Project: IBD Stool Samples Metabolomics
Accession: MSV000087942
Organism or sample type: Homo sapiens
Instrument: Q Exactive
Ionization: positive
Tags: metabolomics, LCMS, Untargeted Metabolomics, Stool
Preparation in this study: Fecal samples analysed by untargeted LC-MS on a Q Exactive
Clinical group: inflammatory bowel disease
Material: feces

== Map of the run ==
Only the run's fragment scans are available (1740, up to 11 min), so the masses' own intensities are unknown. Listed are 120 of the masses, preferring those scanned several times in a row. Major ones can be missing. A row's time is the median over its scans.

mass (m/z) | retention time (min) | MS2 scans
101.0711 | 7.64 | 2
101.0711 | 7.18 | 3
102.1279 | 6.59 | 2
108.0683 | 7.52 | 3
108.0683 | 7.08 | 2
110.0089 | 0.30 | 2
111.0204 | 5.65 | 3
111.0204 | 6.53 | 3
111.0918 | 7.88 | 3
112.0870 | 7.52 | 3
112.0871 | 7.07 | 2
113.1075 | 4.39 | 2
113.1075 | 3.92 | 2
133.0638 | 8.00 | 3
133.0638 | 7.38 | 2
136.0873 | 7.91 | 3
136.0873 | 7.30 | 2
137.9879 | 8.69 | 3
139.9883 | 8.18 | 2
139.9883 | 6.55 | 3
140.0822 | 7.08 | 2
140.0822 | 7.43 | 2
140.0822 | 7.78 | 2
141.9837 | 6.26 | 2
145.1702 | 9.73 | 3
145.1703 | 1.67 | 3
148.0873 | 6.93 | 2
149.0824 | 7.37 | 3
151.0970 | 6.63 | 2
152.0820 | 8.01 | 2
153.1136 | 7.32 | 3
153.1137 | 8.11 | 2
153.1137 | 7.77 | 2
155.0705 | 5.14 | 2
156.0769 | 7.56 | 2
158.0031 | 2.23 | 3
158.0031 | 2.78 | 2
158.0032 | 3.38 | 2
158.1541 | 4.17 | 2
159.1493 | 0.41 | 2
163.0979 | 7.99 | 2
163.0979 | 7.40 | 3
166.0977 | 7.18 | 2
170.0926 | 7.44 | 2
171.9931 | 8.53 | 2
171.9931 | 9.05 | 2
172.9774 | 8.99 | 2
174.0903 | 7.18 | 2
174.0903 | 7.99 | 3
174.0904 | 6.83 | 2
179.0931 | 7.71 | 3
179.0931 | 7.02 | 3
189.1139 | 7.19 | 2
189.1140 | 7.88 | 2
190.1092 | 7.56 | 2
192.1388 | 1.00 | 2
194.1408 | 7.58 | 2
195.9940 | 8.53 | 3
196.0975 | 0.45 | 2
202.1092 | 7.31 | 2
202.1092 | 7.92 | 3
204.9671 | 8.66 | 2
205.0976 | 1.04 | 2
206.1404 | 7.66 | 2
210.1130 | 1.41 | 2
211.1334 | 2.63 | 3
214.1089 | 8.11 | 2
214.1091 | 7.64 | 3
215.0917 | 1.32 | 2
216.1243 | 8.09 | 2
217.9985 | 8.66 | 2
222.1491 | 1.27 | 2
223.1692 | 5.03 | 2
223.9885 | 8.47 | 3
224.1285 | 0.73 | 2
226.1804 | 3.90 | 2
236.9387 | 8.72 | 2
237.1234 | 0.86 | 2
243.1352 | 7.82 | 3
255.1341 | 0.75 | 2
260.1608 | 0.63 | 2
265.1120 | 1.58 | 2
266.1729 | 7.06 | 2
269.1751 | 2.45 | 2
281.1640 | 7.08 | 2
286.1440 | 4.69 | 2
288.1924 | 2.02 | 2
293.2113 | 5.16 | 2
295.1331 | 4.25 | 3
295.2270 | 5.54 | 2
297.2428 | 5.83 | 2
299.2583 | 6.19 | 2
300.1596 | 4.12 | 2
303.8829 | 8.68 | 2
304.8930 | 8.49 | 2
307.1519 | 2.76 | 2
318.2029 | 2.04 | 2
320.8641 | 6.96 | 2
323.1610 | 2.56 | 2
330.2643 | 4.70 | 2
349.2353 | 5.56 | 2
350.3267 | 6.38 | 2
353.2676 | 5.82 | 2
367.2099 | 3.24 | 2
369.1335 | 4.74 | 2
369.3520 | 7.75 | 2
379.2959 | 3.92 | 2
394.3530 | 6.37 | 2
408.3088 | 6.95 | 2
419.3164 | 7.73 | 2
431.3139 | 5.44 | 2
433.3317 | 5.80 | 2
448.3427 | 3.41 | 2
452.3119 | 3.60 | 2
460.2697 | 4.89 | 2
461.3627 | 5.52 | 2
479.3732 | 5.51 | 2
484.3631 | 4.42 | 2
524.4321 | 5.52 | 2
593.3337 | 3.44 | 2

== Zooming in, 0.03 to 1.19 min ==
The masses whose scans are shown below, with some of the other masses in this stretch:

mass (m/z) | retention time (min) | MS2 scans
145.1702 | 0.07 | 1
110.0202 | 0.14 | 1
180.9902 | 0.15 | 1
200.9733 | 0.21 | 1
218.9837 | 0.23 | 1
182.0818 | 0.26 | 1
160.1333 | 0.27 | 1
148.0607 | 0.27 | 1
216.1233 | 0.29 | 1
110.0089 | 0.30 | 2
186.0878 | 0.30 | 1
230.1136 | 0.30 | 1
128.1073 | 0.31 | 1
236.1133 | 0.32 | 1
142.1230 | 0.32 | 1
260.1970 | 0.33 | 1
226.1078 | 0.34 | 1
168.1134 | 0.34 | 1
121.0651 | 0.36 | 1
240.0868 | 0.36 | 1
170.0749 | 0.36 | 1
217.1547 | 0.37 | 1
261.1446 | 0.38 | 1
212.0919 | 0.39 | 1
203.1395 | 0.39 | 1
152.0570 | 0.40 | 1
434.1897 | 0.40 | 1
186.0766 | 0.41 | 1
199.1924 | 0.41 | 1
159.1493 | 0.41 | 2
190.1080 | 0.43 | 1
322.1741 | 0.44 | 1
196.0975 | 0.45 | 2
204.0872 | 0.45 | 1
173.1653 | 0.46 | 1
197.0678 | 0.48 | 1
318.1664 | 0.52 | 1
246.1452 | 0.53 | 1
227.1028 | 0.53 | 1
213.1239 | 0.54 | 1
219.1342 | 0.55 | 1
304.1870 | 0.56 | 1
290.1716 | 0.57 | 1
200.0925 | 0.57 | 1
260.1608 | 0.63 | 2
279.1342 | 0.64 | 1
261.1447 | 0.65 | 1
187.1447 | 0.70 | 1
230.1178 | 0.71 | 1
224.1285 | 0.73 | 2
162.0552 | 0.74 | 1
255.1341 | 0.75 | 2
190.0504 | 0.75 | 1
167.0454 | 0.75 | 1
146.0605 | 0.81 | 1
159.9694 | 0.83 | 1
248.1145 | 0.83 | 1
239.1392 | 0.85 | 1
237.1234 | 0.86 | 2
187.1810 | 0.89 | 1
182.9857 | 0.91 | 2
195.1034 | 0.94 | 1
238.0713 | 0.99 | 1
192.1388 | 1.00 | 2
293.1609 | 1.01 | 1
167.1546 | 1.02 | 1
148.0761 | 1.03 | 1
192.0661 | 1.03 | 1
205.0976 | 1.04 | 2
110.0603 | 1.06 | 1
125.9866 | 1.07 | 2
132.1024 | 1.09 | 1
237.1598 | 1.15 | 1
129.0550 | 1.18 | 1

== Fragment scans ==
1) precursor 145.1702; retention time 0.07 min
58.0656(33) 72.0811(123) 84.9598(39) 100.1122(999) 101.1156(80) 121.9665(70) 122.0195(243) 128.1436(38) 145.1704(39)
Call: Ion C8H21N2+, likely [M+H]+ of C8H20N2; structure open. Estimated probability 0.96. Likely class: Organonitrogen compounds.
Peak formulas, by exact mass: 72.0811: C4H10N+; 100.1122: C6H14N+; 145.1704: C8H21N2+ (precursor)

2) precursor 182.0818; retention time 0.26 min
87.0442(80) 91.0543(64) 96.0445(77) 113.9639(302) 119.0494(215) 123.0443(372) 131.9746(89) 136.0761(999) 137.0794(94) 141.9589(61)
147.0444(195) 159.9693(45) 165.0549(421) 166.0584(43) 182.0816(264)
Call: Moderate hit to Tyrosine, NC(Cc1ccc(O)cc1)C(=O)O; C9H11NO3 as [M+H]+. The formula is firmer than the structure. Class: Carboxylic acids and derivatives.
Peak formulas, by exact mass: 91.0543: C7H7+; 119.0494: C8H7O+; 123.0443: C7H7O2+; 136.0761: C8H10NO+; 147.0444: C9H7O2+; 165.0549: C9H9O3+; 182.0816: C9H12NO3+ (precursor)

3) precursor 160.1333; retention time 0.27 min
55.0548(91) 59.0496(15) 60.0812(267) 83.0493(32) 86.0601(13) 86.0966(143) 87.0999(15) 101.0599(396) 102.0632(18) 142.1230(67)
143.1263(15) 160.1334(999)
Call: Ion formula C8H18NO2+; adduct and structure open. Estimated probability 1.00.
Peak formulas, by exact mass: 55.0548: C4H7+; 60.0812: C3H10N+; 83.0493: C5H7O+; 86.0966: C5H12N+; 101.0599: C5H9O2+; 142.1230: C8H16NO+; 160.1334: C8H18NO2+ (precursor)

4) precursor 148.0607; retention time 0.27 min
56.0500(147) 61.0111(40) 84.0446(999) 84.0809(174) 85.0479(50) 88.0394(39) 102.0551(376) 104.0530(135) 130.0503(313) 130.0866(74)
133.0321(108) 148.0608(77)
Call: [M+H]+ of C5H9NO4: glutamic acid, NC(CCC(=O)O)C(=O)O. Estimated probability 0.99. Likely class: Carboxylic acids and derivatives.
Peak formulas, by exact mass: 56.0500: C3H6N+; 84.0446: C4H6NO+; 102.0551: C4H8NO2+; 130.0503: C5H8NO3+; 148.0608: C5H10NO4+ (precursor)
Structure candidates for C5H9NO4 [M+H]+, most likely first: glutamic acid, NC(CCC(=O)O)C(=O)O: 0.99; other: 0.01

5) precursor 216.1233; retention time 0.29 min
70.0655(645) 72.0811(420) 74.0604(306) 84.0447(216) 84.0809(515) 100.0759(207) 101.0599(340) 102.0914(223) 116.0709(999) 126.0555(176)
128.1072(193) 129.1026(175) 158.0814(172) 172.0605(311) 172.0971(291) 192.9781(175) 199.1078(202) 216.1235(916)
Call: Ion C10H18NO4+, likely [M+H]+ of C10H17NO4; structure open. Estimated probability 0.94. Likely class: Carboxylic acids and derivatives.
Peak formulas, by exact mass: 70.0655: C4H8N+; 72.0811: C4H10N+; 74.0604: C3H8NO+; 84.0447: C4H6NO+; 84.0809: C5H10N+; 100.0759: C5H10NO+; 101.0599: C5H9O2+; 102.0914: C5H12NO+; 116.0709: C5H10NO2+; 126.0555: C6H8NO2+; 128.1072: C7H14NO+; 158.0814: C7H12NO3+; 172.0605: C7H10NO4+; 172.0971: C8H14NO3+; 216.1235: C10H18NO4+ (precursor)
Structure candidates for C10H17NO4 [M+H]+, most likely first: CC(O)C(C)C(=O)N1CCCC1C(=O)O (in silico): 0.10; 1-(2-hydroxy-3-methylbutanoyl)pyrrolidine-2-carboxylic acid, CC(C)C(O)C(=O)N1CCCC1C(=O)O: 0.09; other: 0.81

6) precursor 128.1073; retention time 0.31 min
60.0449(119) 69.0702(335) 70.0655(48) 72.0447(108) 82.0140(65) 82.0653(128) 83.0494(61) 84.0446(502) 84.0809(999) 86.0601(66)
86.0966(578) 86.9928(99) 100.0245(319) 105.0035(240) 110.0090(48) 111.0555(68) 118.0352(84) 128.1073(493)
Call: Ion formula C7H14NO+; adduct and structure open. Estimated probability 0.97.
Peak formulas, by exact mass: 60.0449: C2H6NO+; 69.0702: C5H9+; 70.0655: C4H8N+; 72.0447: C3H6NO+; 82.0653: C5H8N+; 83.0494: C5H7O+; 84.0446: C4H6NO+; 84.0809: C5H10N+; 86.0601: C4H8NO+; 86.0966: C5H12N+; 128.1073: C7H14NO+ (precursor)

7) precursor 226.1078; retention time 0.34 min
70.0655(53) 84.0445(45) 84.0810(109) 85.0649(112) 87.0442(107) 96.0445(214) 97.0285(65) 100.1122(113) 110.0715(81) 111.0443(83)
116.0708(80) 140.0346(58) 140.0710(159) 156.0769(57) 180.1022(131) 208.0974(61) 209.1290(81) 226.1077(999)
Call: Ion C11H16NO4+, likely [M+H]+ of C11H15NO4; structure open. Estimated probability 0.82.
Peak formulas, by exact mass: 70.0655: C4H8N+; 84.0445: C4H6NO+; 84.0810: C5H10N+; 85.0649: C5H9O+; 87.0442: C4H7O2+; 96.0445: C5H6NO+; 97.0285: C5H5O2+; 111.0443: C6H7O2+; 116.0708: C5H10NO2+; 140.0346: C6H6NO3+; 140.0710: C7H10NO2+; 180.1022: C10H14NO2+; 208.0974: C11H14NO3+; 226.1077: C11H16NO4+ (precursor)

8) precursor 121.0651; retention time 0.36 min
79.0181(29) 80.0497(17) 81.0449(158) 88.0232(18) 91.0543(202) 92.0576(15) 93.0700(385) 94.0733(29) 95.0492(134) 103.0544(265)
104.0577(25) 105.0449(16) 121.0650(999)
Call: Ion formula C8H9O+; adduct and structure open. Estimated probability 1.00.
Peak formulas, by exact mass: 79.0181: C5H3O+; 91.0543: C7H7+; 93.0700: C7H9+; 95.0492: C6H7O+; 103.0544: C8H7+; 121.0650: C8H9O+ (precursor)

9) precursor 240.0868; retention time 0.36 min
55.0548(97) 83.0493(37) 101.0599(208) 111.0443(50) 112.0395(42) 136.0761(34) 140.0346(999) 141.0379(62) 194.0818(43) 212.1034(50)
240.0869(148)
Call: Ion C11H14NO5+, likely [M+H]+ of C11H13NO5; structure open. Estimated probability 0.97. Likely class: Pyridines and derivatives.
Peak formulas, by exact mass: 55.0548: C4H7+; 101.0599: C5H9O2+; 111.0443: C6H7O2+; 112.0395: C5H6NO2+; 140.0346: C6H6NO3+; 194.0818: C10H12NO3+; 240.0869: C11H14NO5+ (precursor)

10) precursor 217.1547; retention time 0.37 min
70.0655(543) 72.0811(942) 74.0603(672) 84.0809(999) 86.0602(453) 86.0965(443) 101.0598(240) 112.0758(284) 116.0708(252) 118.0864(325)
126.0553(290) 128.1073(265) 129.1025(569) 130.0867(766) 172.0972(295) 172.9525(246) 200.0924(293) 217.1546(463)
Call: Ion C10H21N2O3+, likely [M+H]+ of C10H20N2O3; structure open. Estimated probability 0.93. Likely class: Carboxylic acids and derivatives.
Peak formulas, by exact mass: 70.0655: C4H8N+; 72.0811: C4H10N+; 74.0603: C3H8NO+; 84.0809: C5H10N+; 86.0602: C4H8NO+; 86.0965: C5H12N+; 101.0598: C5H9O2+; 112.0758: C6H10NO+; 116.0708: C5H10NO2+; 118.0864: C5H12NO2+; 128.1073: C7H14NO+; 129.1025: C6H13N2O+; 130.0867: C6H12NO2+; 172.0972: C8H14NO3+; 217.1546: C10H21N2O3+ (precursor)

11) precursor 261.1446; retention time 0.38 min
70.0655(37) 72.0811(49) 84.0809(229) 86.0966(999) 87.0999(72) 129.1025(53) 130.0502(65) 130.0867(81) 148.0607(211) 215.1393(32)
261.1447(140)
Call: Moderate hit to Leu-Glu, CC(C)CC(N)C(=O)NC(CCC(=O)O)C(=O)O; C11H20N2O5 as [M+H]+. The formula is firmer than the structure. Belongs to Organic acids and derivatives > Carboxylic acids and derivatives.
Peak formulas, by exact mass: 70.0655: C4H8N+; 72.0811: C4H10N+; 84.0809: C5H10N+; 86.0966: C5H12N+; 129.1025: C6H13N2O+; 130.0502: C5H8NO3+; 130.0867: C6H12NO2+; 148.0607: C5H10NO4+; 215.1393: C10H19N2O3+; 261.1447: C11H21N2O5+ (precursor)

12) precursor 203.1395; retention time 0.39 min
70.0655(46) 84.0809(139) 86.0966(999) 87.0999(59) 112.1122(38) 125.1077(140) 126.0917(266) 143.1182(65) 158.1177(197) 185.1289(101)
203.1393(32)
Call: Ion formula C9H19N2O3+; adduct and structure open. Estimated probability 1.00. Likely class: Carboxylic acids and derivatives.
Peak formulas, by exact mass: 70.0655: C4H8N+; 84.0809: C5H10N+; 86.0966: C5H12N+; 125.1077: C7H13N2+; 126.0917: C7H12NO+; 143.1182: C7H15N2O+; 158.1177: C8H16NO2+; 185.1289: C9H17N2O2+; 203.1393: C9H19N2O3+ (precursor)

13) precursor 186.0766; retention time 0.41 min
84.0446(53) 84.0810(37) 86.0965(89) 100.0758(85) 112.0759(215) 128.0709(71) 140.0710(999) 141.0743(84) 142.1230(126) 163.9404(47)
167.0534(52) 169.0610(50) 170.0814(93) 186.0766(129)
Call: Ion formula C8H12NO4+; adduct and structure open. Estimated probability 1.00.
Peak formulas, by exact mass: 84.0446: C4H6NO+; 86.0965: C5H12N+; 100.0758: C5H10NO+; 112.0759: C6H10NO+; 128.0709: C6H10NO2+; 140.0710: C7H10NO2+; 186.0766: C8H12NO4+ (precursor)
Structure candidates for C8H11NO4 [M+H]+, most likely first: 1-(2-oxopropanoyl)pyrrolidine-2-carboxylic acid, CC(=O)C(=O)N1CCCC1C(=O)O: 0.23; other: 0.77

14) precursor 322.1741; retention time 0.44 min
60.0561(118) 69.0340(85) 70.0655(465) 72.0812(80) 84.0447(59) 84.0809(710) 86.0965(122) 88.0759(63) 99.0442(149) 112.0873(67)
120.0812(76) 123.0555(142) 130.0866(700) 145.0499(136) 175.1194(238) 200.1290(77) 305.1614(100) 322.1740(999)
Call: Ion formula probably C14H25N3NaO4+. This spectrum alone may not be enough to confirm it. Estimated probability 0.64.
Peak formulas, by exact mass: 69.0340: C4H5O+; 70.0655: C4H8N+; 72.0812: C4H10N+; 84.0447: C4H6NO+; 84.0809: C5H10N+; 86.0965: C5H12N+; 88.0759: C4H10NO+; 99.0442: C5H7O2+; 112.0873: C5H10N3+; 120.0812: C8H10N+; 123.0555: C6H7N2O+; 130.0866: C6H12NO2+; 145.0499: C6H9O4+; 200.1290: C10H18NO3+; 322.1740: C14H25N3NaO4+ (precursor)
Structure candidates for C14H25N3O4 [M+Na]+, most likely first: Leu-Ala-Pro, CC(C)CC(N)C(=O)NC(C)C(=O)N1CCCC1C(=O)O: 0.12; Ile-Ala-Pro, CCC(C)C(N)C(=O)NC(C)C(=O)N1CCCC1C(=O)O: 0.05; other: 0.83

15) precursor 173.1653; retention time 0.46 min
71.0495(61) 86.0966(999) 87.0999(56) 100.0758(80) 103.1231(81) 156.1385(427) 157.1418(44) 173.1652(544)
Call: Ion C9H21N2O+, likely [M+H]+ of C9H20N2O; structure open. Estimated probability 0.99. Likely class: Carboximidic acids and derivatives.
Peak formulas, by exact mass: 71.0495: C4H7O+; 86.0966: C5H12N+; 100.0758: C5H10NO+; 103.1231: C5H15N2+; 156.1385: C9H18NO+; 173.1652: C9H21N2O+ (precursor)
Structure candidates for C9H20N2O [M+H]+, most likely first: N-(5-aminopentyl)butanamide, CCCC(=O)NCCCCCN (in silico): 0.11; N-(5-aminopentyl)-2-methylpropanamide, CC(C)C(=O)NCCCCCN: 0.05; other: 0.84

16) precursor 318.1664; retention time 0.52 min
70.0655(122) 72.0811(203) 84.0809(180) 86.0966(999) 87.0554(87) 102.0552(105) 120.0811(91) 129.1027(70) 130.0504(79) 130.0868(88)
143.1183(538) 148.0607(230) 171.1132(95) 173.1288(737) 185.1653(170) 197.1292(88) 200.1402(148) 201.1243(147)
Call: Ion C13H24N3O6+, likely [M+H]+ of C13H23N3O6; structure open. Estimated probability 0.98. Likely class: Polypeptides.
Peak formulas, by exact mass: 70.0655: C4H8N+; 72.0811: C4H10N+; 84.0809: C5H10N+; 86.0966: C5H12N+; 87.0554: C3H7N2O+; 102.0552: C4H8NO2+; 120.0811: C8H10N+; 129.1027: C6H13N2O+; 130.0504: C5H8NO3+; 130.0868: C6H12NO2+; 143.1183: C7H15N2O+; 148.0607: C5H10NO4+; 171.1132: C8H15N2O2+; 173.1288: C8H17N2O2+; 185.1653: C10H21N2O+; 197.1292: C10H17N2O2+; 200.1402: C9H18N3O2+; 201.1243: C9H17N2O3+

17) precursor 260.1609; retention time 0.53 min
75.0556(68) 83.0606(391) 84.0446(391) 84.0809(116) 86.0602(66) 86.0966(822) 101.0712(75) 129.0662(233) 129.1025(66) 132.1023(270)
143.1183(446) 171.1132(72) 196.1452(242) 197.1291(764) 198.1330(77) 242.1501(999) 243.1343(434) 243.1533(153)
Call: Ion C11H22N3O4+, likely [M+H]+ of C11H21N3O4; structure open. Estimated probability 0.99. Likely class: Carboxylic acids and derivatives.
Peak formulas, by exact mass: 75.0556: C2H7N2O+; 83.0606: C4H7N2+; 84.0446: C4H6NO+; 84.0809: C5H10N+; 86.0602: C4H8NO+; 86.0966: C5H12N+; 101.0712: C4H9N2O+; 129.0662: C5H9N2O2+; 129.1025: C6H13N2O+; 132.1023: C6H14NO2+; 143.1183: C7H15N2O+; 171.1132: C8H15N2O2+; 196.1452: C10H18N3O+; 197.1291: C10H17N2O2+; 242.1501: C11H20N3O3+; 243.1343: C11H19N2O4+
Structure candidates for C11H21N3O4 [M+H]+, most likely first: Gln-Ile, CCC(C)C(NC(=O)C(N)CCC(N)=O)C(=O)O: 0.10; Gln-Leu, CC(C)CC(NC(=O)C(N)CCC(N)=O)C(=O)O: 0.06; other: 0.84

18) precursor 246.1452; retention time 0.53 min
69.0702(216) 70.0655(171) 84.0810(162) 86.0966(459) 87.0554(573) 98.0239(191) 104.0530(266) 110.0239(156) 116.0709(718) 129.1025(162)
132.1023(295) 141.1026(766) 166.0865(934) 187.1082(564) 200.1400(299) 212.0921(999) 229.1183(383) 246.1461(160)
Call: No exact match. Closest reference: aspartylleucine, CC(C)CC(NC(=O)C(N)CC(=O)O)C(=O)O ([M+H]+ 247.1288), shifted by -0.9840 (+HN -O). So [M+H]+ of C10H19N3O4. The link is tentative.
Peak formulas, by exact mass: 69.0702: C5H9+; 70.0655: C4H8N+; 84.0810: C5H10N+; 86.0966: C5H12N+; 87.0554: C3H7N2O+; 98.0239: C4H4NO2+; 110.0239: C5H4NO2+; 116.0709: C5H10NO2+; 129.1025: C6H13N2O+; 132.1023: C6H14NO2+; 141.1026: C7H13N2O+; 166.0865: C9H12NO2+; 187.1082: C8H15N2O3+; 200.1400: C9H18N3O2+; 229.1183: C10H17N2O4+; 246.1461: C10H20N3O4+ (precursor)

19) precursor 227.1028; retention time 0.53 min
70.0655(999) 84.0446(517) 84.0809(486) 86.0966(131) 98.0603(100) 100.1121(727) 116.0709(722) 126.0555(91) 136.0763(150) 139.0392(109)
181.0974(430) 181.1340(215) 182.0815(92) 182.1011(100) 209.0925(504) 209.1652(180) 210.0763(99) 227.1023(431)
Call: Ion C10H15N2O4+, likely [M+H]+ of C10H14N2O4; structure open. Estimated probability 0.90. Likely class: Carboxylic acids and derivatives.
Peak formulas, by exact mass: 70.0655: C4H8N+; 84.0446: C4H6NO+; 84.0809: C5H10N+; 86.0966: C5H12N+; 98.0603: C5H8NO+; 116.0709: C5H10NO2+; 126.0555: C6H8NO2+; 136.0763: C8H10NO+; 139.0392: C7H7O3+; 181.0974: C9H13N2O2+; 182.0815: C9H12NO3+; 209.0925: C10H13N2O3+; 210.0763: C10H12NO4+; 227.1023: C10H15N2O4+ (precursor)
Structure candidates for C10H14N2O4 [M+H]+, most likely first: Cyclo(Pro-Glu), O=C(O)CCC1NC(=O)C2CCCN2C1=O: 0.10; other: 0.90

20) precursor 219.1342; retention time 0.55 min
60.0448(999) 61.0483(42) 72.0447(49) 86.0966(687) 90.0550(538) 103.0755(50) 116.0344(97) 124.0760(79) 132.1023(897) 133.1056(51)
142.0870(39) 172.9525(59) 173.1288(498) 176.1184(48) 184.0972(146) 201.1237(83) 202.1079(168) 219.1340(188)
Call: Formula C9H18N2O4, ion [M+H]+. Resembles Serylleucine (CC(C)CC(NC(=O)C(N)CO)C(=O)O) but not peak for peak; possibly an isomer. Compound class: Organic acids and derivatives / Carboxylic acids and derivatives.
Peak formulas, by exact mass: 60.0448: C2H6NO+; 86.0966: C5H12N+; 90.0550: C3H8NO2+; 132.1023: C6H14NO2+; 173.1288: C8H17N2O2+; 184.0972: C9H14NO3+; 201.1237: C9H17N2O3+; 202.1079: C9H16NO4+; 219.1340: C9H19N2O4+ (precursor)

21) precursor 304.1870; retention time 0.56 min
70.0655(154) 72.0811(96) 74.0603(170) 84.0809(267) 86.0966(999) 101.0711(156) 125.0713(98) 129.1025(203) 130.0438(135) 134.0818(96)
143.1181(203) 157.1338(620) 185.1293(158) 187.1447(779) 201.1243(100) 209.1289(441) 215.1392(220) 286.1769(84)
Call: Ion C13H26N3O5+, likely [M+H]+ of C13H25N3O5; structure open. Estimated probability 0.96. Likely class: Polypeptides.
Peak formulas, by exact mass: 70.0655: C4H8N+; 72.0811: C4H10N+; 74.0603: C3H8NO+; 84.0809: C5H10N+; 86.0966: C5H12N+; 101.0711: C4H9N2O+; 125.0713: C6H9N2O+; 129.1025: C6H13N2O+; 134.0818: C5H12NO3+; 143.1181: C7H15N2O+; 157.1338: C8H17N2O+; 185.1293: C9H17N2O2+; 187.1447: C9H19N2O2+; 201.1243: C9H17N2O3+; 209.1289: C11H17N2O2+; 215.1392: C10H19N2O3+; 286.1769: C13H24N3O4+
Structure candidates for C13H25N3O5 [M+H]+, most likely first: Ile-Ala-Thr, CCC(C)C(N)C(=O)NC(C)C(=O)NC(C(=O)O)C(C)O: 0.23; Leu-Ala-Thr, CC(C)CC(N)C(=O)NC(C)C(=O)NC(C(=O)O)C(C)O: 0.06; other: 0.71

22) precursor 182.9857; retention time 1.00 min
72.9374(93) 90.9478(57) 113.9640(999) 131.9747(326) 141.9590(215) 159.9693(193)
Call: Reads as inorganic or metal-containing ion. Estimated probability 0.80.

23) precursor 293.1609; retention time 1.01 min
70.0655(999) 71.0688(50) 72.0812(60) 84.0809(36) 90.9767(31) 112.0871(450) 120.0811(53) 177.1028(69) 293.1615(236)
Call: Ion formula probably C14H21N4O3+. Estimated probability 0.58.
Peak formulas, by exact mass: 70.0655: C4H8N+; 72.0812: C4H10N+; 112.0871: C5H10N3+; 120.0811: C8H10N+; 177.1028: C10H13N2O+; 293.1615: C14H21N4O3+ (precursor)

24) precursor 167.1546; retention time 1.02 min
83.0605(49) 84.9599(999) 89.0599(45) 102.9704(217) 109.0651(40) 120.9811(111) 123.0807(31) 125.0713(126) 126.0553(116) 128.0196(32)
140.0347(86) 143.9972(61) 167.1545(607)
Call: Ion formula probably C10H19N2+. This spectrum alone may not be enough to confirm it. Much of the strong signal is not assigned to this ion.

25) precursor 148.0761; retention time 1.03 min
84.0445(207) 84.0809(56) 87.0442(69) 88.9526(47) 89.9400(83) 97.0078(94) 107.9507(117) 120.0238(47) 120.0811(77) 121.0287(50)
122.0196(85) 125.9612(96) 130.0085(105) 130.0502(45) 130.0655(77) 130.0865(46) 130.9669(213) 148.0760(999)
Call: Ion formula probably C9H10NO+.

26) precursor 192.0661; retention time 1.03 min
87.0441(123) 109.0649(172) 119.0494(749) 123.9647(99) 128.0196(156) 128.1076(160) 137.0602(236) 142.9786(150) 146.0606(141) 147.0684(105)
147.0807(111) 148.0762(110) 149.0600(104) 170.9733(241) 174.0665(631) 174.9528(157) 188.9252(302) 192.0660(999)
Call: Ion formula probably C10H10NO3+. May be an in-source fragment.

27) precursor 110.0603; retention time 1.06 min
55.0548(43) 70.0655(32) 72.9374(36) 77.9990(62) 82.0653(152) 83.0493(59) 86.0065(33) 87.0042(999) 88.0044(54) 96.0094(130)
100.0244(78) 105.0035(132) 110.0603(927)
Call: Ion formula C6H8NO+; adduct and structure open. A better scan would help confirm this. Much of the strong signal is not assigned to this ion.

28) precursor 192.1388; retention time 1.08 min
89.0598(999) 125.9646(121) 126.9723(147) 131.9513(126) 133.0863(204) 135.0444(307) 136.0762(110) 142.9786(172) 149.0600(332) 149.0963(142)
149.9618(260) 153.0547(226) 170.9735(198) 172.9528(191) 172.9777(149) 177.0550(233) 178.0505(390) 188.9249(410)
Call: Ion formula probably C12H18NO+. A better scan would help confirm this. Much of the strong signal is not assigned to this ion.

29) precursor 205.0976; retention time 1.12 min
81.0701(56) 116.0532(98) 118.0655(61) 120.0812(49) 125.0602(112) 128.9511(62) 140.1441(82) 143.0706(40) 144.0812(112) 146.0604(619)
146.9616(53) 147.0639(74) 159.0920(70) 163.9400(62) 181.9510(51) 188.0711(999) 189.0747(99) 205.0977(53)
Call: Likely Tryptophan, NC(Cc1c[nH]c2ccccc12)C(=O)O (C11H12N2O2, [M+H]+). Estimated probability 0.80. Likely class: Indoles and derivatives.
Peak formulas, by exact mass: 81.0701: C6H9+; 118.0655: C8H8N+ (piece *c1c[nH]c2ccccc12); 120.0812: C8H10N+; 125.0602: C7H9O2+; 144.0812: C10H10N+; 146.0604: C9H8NO+; 159.0920: C10H11N2+ tryptophan immonium; 188.0711: C11H10NO2+; 205.0977: C11H13N2O2+ (precursor)
Structure candidates for C11H12N2O2 [M+H]+, most likely first: Tryptophan, NC(Cc1c[nH]c2ccccc12)C(=O)O: 0.80; other: 0.20

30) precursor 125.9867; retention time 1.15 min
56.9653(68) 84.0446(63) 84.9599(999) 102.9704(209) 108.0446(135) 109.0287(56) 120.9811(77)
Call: Probably not a sample metabolite as such: calcium adduct ion, CaC3H4NO2+. Estimated probability 0.65.

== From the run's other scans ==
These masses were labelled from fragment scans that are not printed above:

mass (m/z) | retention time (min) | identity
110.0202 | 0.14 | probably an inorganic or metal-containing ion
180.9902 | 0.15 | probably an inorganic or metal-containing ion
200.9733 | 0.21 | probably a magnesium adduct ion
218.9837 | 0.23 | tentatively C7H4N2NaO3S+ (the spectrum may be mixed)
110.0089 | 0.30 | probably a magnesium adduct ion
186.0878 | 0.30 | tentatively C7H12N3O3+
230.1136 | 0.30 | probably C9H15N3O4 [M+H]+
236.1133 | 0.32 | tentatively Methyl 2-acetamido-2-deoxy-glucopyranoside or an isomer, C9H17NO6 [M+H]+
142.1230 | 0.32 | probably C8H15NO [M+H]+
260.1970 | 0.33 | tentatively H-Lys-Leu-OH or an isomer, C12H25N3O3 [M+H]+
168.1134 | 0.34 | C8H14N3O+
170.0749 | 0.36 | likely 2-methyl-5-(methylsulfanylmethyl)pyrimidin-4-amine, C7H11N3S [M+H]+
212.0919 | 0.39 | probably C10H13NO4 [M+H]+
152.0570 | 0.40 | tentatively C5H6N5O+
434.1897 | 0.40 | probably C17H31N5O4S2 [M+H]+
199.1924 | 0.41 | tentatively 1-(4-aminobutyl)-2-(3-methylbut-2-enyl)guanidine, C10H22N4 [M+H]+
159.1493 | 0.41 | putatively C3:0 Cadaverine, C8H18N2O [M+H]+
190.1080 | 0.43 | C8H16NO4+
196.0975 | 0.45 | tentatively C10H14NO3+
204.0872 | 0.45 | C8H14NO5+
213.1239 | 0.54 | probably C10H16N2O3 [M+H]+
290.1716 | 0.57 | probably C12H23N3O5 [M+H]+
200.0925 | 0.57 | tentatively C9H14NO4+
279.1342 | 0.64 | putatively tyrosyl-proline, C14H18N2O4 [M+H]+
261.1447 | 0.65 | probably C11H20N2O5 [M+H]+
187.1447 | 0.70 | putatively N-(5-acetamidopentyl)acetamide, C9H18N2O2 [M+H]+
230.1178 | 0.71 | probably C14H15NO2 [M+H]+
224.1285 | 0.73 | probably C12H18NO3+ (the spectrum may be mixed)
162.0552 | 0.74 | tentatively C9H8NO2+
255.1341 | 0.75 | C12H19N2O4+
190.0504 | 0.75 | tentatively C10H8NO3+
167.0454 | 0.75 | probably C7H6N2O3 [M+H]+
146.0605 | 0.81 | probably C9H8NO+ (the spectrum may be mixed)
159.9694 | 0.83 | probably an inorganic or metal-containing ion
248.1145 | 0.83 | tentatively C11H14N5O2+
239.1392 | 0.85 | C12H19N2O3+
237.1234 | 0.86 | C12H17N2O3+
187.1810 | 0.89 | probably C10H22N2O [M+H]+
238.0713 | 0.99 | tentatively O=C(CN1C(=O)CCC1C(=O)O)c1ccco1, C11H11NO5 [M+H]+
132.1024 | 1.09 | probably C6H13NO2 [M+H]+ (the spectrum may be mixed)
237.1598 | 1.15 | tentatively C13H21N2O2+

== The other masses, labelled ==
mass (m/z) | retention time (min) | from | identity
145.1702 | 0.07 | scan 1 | probably C8H20N2 [M+H]+
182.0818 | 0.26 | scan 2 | tentatively Tyrosine or an isomer, C9H11NO3 [M+H]+
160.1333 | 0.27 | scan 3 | C8H18NO2+
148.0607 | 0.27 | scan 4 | glutamic acid, C5H9NO4 [M+H]+
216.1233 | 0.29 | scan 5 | probably C10H17NO4 [M+H]+
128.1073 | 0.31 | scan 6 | C7H14NO+
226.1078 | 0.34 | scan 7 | probably C11H15NO4 [M+H]+
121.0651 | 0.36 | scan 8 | C8H9O+
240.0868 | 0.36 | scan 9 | probably C11H13NO5 [M+H]+
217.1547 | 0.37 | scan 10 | probably C10H20N2O3 [M+H]+
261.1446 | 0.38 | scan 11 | tentatively Leu-Glu or an isomer, C11H20N2O5 [M+H]+
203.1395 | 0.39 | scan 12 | C9H19N2O3+
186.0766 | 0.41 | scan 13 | C8H12NO4+
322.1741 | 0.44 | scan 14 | tentatively C14H25N3NaO4+
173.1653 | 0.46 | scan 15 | probably C9H20N2O [M+H]+
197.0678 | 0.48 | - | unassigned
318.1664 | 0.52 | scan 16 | probably C13H23N3O6 [M+H]+
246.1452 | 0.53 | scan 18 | probably C10H19N3O4 [M+H]+
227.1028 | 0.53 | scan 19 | probably C10H14N2O4 [M+H]+
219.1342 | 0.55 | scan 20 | tentatively Serylleucine or an isomer, C9H18N2O4 [M+H]+
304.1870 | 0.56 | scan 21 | probably C13H25N3O5 [M+H]+
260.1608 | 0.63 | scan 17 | probably C11H21N3O4 [M+H]+
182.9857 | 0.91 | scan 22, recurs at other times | probably an inorganic or metal-containing ion (perhaps background, or a peak's tail)
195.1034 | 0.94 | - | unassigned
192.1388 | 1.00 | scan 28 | tentatively C12H18NO+ (the spectrum may be mixed)
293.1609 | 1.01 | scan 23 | tentatively C14H21N4O3+
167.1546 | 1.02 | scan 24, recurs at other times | tentatively C10H19N2+ (the spectrum may be mixed) (perhaps background, or a peak's tail)
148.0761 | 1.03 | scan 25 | tentatively C9H10NO+
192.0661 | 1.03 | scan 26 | tentatively C10H10NO3+
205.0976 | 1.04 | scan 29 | likely Tryptophan, C11H12N2O2 [M+H]+
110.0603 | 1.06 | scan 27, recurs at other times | probably C6H8NO+ (the spectrum may be mixed) (perhaps background, or a peak's tail)
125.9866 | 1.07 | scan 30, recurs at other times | probably a calcium adduct ion (perhaps background, or a peak's tail)
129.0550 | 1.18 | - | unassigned